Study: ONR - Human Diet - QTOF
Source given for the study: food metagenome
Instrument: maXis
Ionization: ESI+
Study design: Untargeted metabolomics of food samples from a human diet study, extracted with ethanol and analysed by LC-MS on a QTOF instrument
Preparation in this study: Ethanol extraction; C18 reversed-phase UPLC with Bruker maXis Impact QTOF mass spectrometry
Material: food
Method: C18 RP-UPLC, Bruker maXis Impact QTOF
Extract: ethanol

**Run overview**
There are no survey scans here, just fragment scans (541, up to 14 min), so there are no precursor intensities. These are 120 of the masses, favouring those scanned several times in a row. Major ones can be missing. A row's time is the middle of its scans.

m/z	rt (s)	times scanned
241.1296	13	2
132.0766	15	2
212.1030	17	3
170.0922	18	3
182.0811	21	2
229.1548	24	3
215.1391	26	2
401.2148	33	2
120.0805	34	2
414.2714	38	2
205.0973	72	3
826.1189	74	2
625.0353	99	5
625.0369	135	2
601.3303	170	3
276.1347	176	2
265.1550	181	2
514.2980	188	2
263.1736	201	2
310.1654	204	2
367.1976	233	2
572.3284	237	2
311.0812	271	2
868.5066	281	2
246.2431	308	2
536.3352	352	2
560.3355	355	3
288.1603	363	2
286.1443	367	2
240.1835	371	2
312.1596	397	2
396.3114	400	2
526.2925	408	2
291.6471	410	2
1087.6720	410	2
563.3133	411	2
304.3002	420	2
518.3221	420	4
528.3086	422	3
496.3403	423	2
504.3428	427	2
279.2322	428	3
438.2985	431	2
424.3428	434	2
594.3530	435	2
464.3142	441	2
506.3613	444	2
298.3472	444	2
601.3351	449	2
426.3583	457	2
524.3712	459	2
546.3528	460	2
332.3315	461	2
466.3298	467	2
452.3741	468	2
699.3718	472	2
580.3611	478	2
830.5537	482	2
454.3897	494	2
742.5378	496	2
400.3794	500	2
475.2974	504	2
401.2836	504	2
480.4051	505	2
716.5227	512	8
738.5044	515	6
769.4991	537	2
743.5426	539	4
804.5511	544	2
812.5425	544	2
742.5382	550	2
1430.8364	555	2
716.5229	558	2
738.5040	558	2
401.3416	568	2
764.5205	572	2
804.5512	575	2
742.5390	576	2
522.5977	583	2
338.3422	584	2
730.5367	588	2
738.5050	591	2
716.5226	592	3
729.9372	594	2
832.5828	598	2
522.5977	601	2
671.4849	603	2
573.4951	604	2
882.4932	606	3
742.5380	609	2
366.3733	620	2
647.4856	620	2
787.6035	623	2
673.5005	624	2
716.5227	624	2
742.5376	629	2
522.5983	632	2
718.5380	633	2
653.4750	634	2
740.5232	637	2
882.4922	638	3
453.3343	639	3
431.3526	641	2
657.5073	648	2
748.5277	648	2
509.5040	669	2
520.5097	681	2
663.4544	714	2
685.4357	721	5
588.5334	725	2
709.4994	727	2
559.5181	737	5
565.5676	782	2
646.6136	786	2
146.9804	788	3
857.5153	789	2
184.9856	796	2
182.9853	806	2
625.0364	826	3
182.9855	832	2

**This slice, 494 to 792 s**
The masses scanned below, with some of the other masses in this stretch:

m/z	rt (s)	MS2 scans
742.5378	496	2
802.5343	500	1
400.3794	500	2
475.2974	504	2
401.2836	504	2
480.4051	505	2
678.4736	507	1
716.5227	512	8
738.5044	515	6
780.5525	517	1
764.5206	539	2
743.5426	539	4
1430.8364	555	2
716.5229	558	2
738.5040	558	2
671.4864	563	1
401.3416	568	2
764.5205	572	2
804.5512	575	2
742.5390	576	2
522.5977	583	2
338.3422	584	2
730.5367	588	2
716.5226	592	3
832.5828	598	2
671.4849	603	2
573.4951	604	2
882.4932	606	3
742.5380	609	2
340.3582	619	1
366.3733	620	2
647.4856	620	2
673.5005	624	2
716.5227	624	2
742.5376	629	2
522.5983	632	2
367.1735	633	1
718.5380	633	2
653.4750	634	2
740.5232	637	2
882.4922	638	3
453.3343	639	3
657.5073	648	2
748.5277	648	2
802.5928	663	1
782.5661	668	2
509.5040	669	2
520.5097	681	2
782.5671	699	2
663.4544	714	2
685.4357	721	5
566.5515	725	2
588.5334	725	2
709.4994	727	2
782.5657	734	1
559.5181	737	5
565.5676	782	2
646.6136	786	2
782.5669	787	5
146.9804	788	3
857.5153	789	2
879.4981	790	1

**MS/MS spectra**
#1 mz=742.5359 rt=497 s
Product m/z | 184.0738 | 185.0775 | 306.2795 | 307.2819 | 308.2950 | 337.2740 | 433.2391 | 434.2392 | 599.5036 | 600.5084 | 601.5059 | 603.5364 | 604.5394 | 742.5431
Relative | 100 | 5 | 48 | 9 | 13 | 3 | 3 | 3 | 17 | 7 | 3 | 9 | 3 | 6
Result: Tentative composition C41H77NO8P+. A better scan would help confirm this. (p = 0.64).
Fragment ions:
- m/z 742.5431 precursor
- m/z 603.5364 C39H71O4+ (loss of C2H6NO4P)
- m/z 599.5036 C39H67O4+
- m/z 308.2950 C20H38NO+
- m/z 306.2795 C20H36NO+

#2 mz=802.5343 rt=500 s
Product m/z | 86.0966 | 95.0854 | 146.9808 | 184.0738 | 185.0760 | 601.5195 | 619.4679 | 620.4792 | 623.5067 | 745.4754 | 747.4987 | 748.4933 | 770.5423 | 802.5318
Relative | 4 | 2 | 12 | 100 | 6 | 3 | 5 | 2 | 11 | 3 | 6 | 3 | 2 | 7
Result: Likely the lipid PC 38:8 (C46H76NO8P, [M+H]+). (p = 0.89).
Fragment ions:
- m/z 802.5318 precursor
- m/z 623.5067 C44H65NO+•
- m/z 619.4679 C34H68O7P+ (loss of C12H9NO)
- m/z 86.0966 C5H12N+

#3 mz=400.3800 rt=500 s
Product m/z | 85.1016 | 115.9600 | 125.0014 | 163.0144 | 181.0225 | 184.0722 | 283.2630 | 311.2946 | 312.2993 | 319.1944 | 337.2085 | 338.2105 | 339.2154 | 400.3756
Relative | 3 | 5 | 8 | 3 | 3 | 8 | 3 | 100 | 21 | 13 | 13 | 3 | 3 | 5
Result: Ion formula C24H50NO3+; adduct and structure open. A better scan would help confirm this. (p = 0.97).
Structure candidates for C24H50NO3 [M]+, most likely first:
- 42% 2-hydroxyethyl-dimethyl-(2-octadecanoyloxyethyl)azanium, CCCCCCCCCCCCCCCCCC(=O)OCC[N+](C)(C)CCO
- 58% none of these
Fragment ions:
- m/z 400.3756 precursor
- m/z 311.2946 C20H39O2+ (loss of C4H11NO)

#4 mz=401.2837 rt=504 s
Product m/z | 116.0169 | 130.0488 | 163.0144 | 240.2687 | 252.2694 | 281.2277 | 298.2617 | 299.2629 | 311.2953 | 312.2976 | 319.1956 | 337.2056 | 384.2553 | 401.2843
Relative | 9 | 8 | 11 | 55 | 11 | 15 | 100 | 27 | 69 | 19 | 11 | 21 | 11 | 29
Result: Formula candidates: C21H41N2O3S+, score 0.58. Top candidate: [M+H]+ of C21H40N2O3S. Assuming C21H41N2O3S+: assigned ions: 384.2553 C21H38NO3S+, 311.2953 C20H39O2+, 252.2694 C17H34N+, 240.2687 C16H34N+, 116.0169 C4H6NOS+. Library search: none.

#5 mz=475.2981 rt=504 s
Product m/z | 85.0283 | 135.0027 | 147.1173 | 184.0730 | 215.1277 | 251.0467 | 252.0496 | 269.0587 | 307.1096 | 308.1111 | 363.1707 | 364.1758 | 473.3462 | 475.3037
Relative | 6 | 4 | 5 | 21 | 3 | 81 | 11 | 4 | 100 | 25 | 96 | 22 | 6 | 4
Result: Likely formula C28H43O4P ([M+H]+, ion C28H44O4P+). (p = 0.89). Class: Organic phosphoric acids and derivatives.
Fragment ions:
- m/z 363.1707 C20H28O4P+ (loss of C8H16)
- m/z 307.1096 C16H20O4P+ (loss of C12H24)
- m/z 251.0467 C12H12O4P+
- m/z 147.1173 C11H15+

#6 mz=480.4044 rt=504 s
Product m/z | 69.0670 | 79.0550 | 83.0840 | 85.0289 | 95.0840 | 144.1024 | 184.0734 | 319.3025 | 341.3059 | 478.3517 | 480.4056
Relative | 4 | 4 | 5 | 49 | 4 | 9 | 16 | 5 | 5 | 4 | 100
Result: By mass alone: 144.1024 C7H14NO2+, 85.0289 C4H5O2+. No confident formula. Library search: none.

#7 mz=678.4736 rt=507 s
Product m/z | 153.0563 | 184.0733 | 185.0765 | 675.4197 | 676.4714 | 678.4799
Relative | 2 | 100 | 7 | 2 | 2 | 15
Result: Likely formula C35H68NO9P ([M+H]+, ion C35H69NO9P+). (p = 0.79) Class: Glycerophospholipids.

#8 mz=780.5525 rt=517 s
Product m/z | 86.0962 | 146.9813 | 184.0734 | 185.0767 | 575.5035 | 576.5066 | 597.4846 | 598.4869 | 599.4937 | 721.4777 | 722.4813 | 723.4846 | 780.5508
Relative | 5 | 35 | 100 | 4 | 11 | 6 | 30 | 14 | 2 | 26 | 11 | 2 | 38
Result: Tentative composition C42H80NNaO8P+. (p = 0.62). Class: Glycerophospholipids.
Fragment ions:
- m/z 780.5508 precursor
- m/z 721.4777 C39H71NaO8P+ (loss of C3H9N)
- m/z 575.5035 C37H67O4+
- m/z 146.9813 C2H5NaO4P+
- m/z 86.0962 C5H12N+

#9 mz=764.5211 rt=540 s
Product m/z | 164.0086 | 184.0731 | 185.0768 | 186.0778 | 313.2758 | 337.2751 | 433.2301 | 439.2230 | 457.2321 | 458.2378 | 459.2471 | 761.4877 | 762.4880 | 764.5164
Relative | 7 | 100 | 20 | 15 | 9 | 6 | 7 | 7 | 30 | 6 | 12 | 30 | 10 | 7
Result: Ion formula C41H76NNaO8P+; adduct and structure open. (p = 0.94). Class: Glycerophospholipids. A better scan would help confirm this.
Fragment ions:
- m/z 764.5164 precursor
- m/z 459.2471 C21H41NaO7P+
- m/z 457.2321 C21H39NaO7P+
- m/z 337.2751 C21H37O3+
- m/z 164.0086 C2H8NNaO4P+

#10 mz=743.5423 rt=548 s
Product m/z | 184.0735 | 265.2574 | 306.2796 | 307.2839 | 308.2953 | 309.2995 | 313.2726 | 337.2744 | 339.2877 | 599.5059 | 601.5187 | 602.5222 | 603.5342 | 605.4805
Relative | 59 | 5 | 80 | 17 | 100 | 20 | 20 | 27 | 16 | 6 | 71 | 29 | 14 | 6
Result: Ion formula C41H77NO8P+; adduct and structure open. (p = 0.96) Class: Glycerophospholipids. What was isolated is the M+1 isotope of that ion.

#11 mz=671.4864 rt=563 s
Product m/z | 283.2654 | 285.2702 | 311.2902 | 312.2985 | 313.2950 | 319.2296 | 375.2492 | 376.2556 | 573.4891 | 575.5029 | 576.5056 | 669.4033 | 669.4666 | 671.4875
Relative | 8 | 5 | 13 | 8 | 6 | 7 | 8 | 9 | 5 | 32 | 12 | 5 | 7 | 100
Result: Tentative composition C39H68NaO7+. This spectrum alone may not be enough to confirm it.

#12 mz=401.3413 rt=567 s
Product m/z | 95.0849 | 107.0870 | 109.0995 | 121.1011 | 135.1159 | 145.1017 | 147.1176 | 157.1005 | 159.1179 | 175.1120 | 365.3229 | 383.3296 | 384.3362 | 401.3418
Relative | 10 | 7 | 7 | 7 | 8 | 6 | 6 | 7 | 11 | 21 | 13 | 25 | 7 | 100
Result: Ion formula C27H45O2+; adduct and structure open. A better scan would help confirm this. (p = 0.98).
Structure candidates for C27H44O2 [M+H]+, most likely first:
- 24% alfacalcidol, C=C1C(=CC=C2CCCC3(C)C2CCC3C(C)CCCC(C)C)CC(O)CC1O
- 11% 7-Dehydrocholesterol 5,6-oxide, CC(C)CCCC(C)C1CCC2C3=CC4OC45CC(O)CCC5(C)C3CCC21C
- 9% 7-Oxocholesterol, CC(C)CCCC(C)C1CCC2C3C(=O)C=C4CC(O)CCC4(C)C3CCC12C
- 3% Calcidiol, C=C1CCC(O)CC1=CC=C1CCCC2(C)C1CCC2C(C)CCCC(C)(C)O
- 53% none of these
Fragment ions:
- m/z 401.3418 precursor
- m/z 383.3296 C27H43O+ (loss of H2O)
- m/z 175.1120 C12H15O+
- m/z 157.1005 C12H13+
- m/z 147.1176 C11H15+
- m/z 145.1017 C11H13+
- m/z 135.1159 C10H15+
- m/z 121.1011 C9H13+
- m/z 95.0849 C7H11+

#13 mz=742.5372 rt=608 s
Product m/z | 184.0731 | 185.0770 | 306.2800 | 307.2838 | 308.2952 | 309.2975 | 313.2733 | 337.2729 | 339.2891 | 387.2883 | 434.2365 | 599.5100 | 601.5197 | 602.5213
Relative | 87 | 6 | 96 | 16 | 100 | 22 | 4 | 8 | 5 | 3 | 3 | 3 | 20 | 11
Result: Tentative composition C41H77NO8P+. (p = 0.68). Class: Glycerophospholipids.
Fragment ions:
- m/z 601.5197 C39H69O4+ (loss of C2H8NO4P)
- m/z 339.2891 C21H39O3+
- m/z 337.2729 C21H37O3+
- m/z 313.2733 C19H37O3+
- m/z 308.2952 C20H38NO+
- m/z 306.2800 C20H36NO+

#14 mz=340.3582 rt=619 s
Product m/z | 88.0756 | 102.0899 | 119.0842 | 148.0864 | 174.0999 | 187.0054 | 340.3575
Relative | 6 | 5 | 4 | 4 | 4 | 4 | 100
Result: Tentative composition C22H46NO+.

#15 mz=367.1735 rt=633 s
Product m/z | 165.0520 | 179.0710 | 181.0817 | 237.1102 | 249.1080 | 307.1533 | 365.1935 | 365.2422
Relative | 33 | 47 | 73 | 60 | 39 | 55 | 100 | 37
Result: Tentative composition C17H28NaO7+. A better scan would help confirm this.

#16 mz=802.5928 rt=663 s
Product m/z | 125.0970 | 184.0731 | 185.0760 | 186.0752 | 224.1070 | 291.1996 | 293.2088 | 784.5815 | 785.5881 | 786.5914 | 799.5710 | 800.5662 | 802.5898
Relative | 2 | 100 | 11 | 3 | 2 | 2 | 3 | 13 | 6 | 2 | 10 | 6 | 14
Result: Likely formula C44H84NO9P ([M+H]+, ion C44H85NO9P+). (p = 0.86) Class: Glycerophospholipids.

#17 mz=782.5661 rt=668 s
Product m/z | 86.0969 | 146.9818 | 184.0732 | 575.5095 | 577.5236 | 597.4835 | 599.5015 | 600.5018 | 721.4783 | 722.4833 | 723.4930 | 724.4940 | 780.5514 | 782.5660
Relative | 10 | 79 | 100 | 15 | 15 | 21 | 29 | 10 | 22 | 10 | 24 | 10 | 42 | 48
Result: Tentative composition C42H82NNaO8P+. (p = 0.86). Class: Glycerophospholipids.
Fragment ions:
- m/z 782.5660 precursor
- m/z 723.4930 C39H73NaO8P+ (loss of C3H9N)
- m/z 577.5236 C40H67NO+•
- m/z 146.9818 C2H5NaO4P+
- m/z 86.0969 C5H12N+

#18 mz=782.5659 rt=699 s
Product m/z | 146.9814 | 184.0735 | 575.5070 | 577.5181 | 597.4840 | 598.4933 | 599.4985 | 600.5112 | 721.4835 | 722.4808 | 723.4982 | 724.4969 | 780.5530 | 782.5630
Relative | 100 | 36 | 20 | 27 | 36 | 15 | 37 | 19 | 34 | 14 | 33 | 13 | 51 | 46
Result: Likely the lipid PC 34:1 (C42H82NO8P, [M+Na]+). (p = 0.85).
Fragment ions:
- m/z 782.5630 precursor
- m/z 598.4933 C33H70NNaO4P+ (loss of C9H12O4)
- m/z 575.5070 C40H65NO+•
- m/z 146.9814 C2H5NaO4P+

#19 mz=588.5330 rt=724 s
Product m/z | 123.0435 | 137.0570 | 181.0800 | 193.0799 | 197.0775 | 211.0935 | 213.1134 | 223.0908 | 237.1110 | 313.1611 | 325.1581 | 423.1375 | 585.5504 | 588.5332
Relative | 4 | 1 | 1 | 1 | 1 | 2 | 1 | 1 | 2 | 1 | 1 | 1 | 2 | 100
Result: Tentative composition C38H70NO3+. A better scan would help confirm this.

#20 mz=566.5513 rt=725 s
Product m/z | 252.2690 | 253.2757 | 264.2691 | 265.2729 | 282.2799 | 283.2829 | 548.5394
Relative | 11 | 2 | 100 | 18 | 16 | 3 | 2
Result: Fragments are those of a ceramide. Mass fits Cer 18:1;O2/18:0, C36H71NO3, as [M+H]+. Double-bond positions are not determined.
Fragment ions:
- m/z 282.2799 C18H36NO+
- m/z 264.2691 C18H34N+
- m/z 252.2690 C17H34N+

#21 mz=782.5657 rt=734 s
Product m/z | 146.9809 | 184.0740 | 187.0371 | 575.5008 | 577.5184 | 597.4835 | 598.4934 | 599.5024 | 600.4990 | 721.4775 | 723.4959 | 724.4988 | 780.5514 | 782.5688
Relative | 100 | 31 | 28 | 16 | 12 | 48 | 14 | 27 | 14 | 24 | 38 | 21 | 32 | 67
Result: Likely the lipid PC 34:1 (C42H82NO8P, [M+Na]+). (p = 0.85).
Fragment ions:
- m/z 782.5688 precursor
- m/z 723.4959 C39H73NaO8P+ (loss of C3H9N)
- m/z 598.4934 C33H70NNaO4P+ (loss of C9H12O4)
- m/z 575.5008 C35H68NaO4+
- m/z 146.9809 C2H5NaO4P+

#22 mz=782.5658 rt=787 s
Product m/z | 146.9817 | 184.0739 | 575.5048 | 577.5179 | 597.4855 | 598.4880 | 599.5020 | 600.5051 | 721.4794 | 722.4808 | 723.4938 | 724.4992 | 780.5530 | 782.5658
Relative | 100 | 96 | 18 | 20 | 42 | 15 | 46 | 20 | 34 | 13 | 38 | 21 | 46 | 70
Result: Tentative composition C42H82NNaO8P+. (p = 0.86). Class: Glycerophospholipids.
Fragment ions:
- m/z 782.5658 precursor
- m/z 723.4938 C39H73NaO8P+ (loss of C3H9N)
- m/z 575.5048 C37H67O4+
- m/z 146.9817 C2H5NaO4P+

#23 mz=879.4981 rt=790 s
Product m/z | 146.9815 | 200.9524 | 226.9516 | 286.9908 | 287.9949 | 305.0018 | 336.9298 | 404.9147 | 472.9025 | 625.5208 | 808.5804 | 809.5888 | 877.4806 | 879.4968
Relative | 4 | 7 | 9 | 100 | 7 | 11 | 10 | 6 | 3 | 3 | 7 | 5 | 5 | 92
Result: Ion formula C45H77NaO13P+; adduct and structure open. A better scan would help confirm this.

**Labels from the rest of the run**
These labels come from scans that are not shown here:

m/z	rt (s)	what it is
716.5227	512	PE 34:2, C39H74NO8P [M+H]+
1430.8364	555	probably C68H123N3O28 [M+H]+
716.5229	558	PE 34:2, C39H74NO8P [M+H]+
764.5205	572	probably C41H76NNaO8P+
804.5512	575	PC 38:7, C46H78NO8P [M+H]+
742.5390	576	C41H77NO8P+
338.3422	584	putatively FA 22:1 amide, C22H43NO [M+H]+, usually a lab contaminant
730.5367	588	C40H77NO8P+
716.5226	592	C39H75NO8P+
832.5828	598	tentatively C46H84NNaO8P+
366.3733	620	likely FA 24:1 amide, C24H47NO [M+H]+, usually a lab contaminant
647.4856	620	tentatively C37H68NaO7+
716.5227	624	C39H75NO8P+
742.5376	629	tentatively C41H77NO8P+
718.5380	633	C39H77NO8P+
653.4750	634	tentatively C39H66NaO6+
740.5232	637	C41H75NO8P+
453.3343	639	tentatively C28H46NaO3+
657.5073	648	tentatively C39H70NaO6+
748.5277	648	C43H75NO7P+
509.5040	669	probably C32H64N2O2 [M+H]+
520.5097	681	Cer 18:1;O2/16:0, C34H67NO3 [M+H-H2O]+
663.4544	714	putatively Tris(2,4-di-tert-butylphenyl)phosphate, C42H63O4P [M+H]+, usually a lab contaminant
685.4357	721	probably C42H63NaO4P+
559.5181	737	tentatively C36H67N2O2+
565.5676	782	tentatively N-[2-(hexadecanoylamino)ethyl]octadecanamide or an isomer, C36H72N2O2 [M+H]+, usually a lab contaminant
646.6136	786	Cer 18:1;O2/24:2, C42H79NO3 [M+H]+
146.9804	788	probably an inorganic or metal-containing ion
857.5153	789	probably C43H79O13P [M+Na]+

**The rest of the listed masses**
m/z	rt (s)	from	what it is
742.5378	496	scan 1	tentatively C41H77NO8P+
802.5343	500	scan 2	likely PC 38:8, C46H76NO8P [M+H]+
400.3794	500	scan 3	probably C24H50NO3+
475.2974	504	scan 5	probably C28H43O4P [M+H]+
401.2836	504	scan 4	unassigned
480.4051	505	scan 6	unassigned
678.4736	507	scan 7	probably C35H68NO9P [M+H]+
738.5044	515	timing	probably [M+Na]+ of the molecule that gives 716.5227 (PE 34:2)
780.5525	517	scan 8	tentatively C42H80NNaO8P+
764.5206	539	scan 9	probably C41H76NNaO8P+
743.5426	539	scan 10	perhaps an isotope peak of C41H77NO8P+
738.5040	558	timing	probably [M+Na]+ of the molecule that gives 716.5229 (PE 34:2)
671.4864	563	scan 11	tentatively C39H68NaO7+
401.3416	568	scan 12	probably C27H45O2+
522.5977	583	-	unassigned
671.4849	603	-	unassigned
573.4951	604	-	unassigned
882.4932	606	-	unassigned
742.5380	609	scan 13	tentatively C41H77NO8P+
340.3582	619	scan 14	tentatively C22H46NO+
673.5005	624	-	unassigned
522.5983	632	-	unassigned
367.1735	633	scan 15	tentatively C17H28NaO7+
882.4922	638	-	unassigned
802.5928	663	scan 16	probably C44H84NO9P [M+H]+
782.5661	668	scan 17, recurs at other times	tentatively C42H82NNaO8P+ (perhaps background, or a peak's tail)
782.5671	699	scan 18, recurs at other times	likely PC 34:1, C42H82NO8P [M+Na]+ (perhaps background, or a peak's tail)
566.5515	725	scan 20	Cer 18:1;O2/18:0, C36H71NO3 [M+H]+
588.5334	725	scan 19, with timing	tentatively C38H70NO3+, though it may just be [M+Na]+ of the molecule that gives 566.5515 (Cer 18:1;O2/18:0)
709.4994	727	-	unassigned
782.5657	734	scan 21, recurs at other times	likely PC 34:1, C42H82NO8P [M+Na]+ (perhaps background, or a peak's tail)
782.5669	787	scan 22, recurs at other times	tentatively C42H82NNaO8P+ (perhaps background, or a peak's tail)
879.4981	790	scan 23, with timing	probably C45H77NaO13P+, though it may just be [M+2Na-H]+ of the molecule that gives 857.5153 (C43H79O13P)

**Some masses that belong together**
- At 512 s, 2 masses probably come from one molecule, PE 34:2 (C39H74NO8P): 716.5227 [M+H]+ and 738.5044 [M+Na]+.
- At 558 s, 2 masses probably come from one molecule, PE 34:2 (C39H74NO8P): 716.5229 [M+H]+ and 738.5040 [M+Na]+.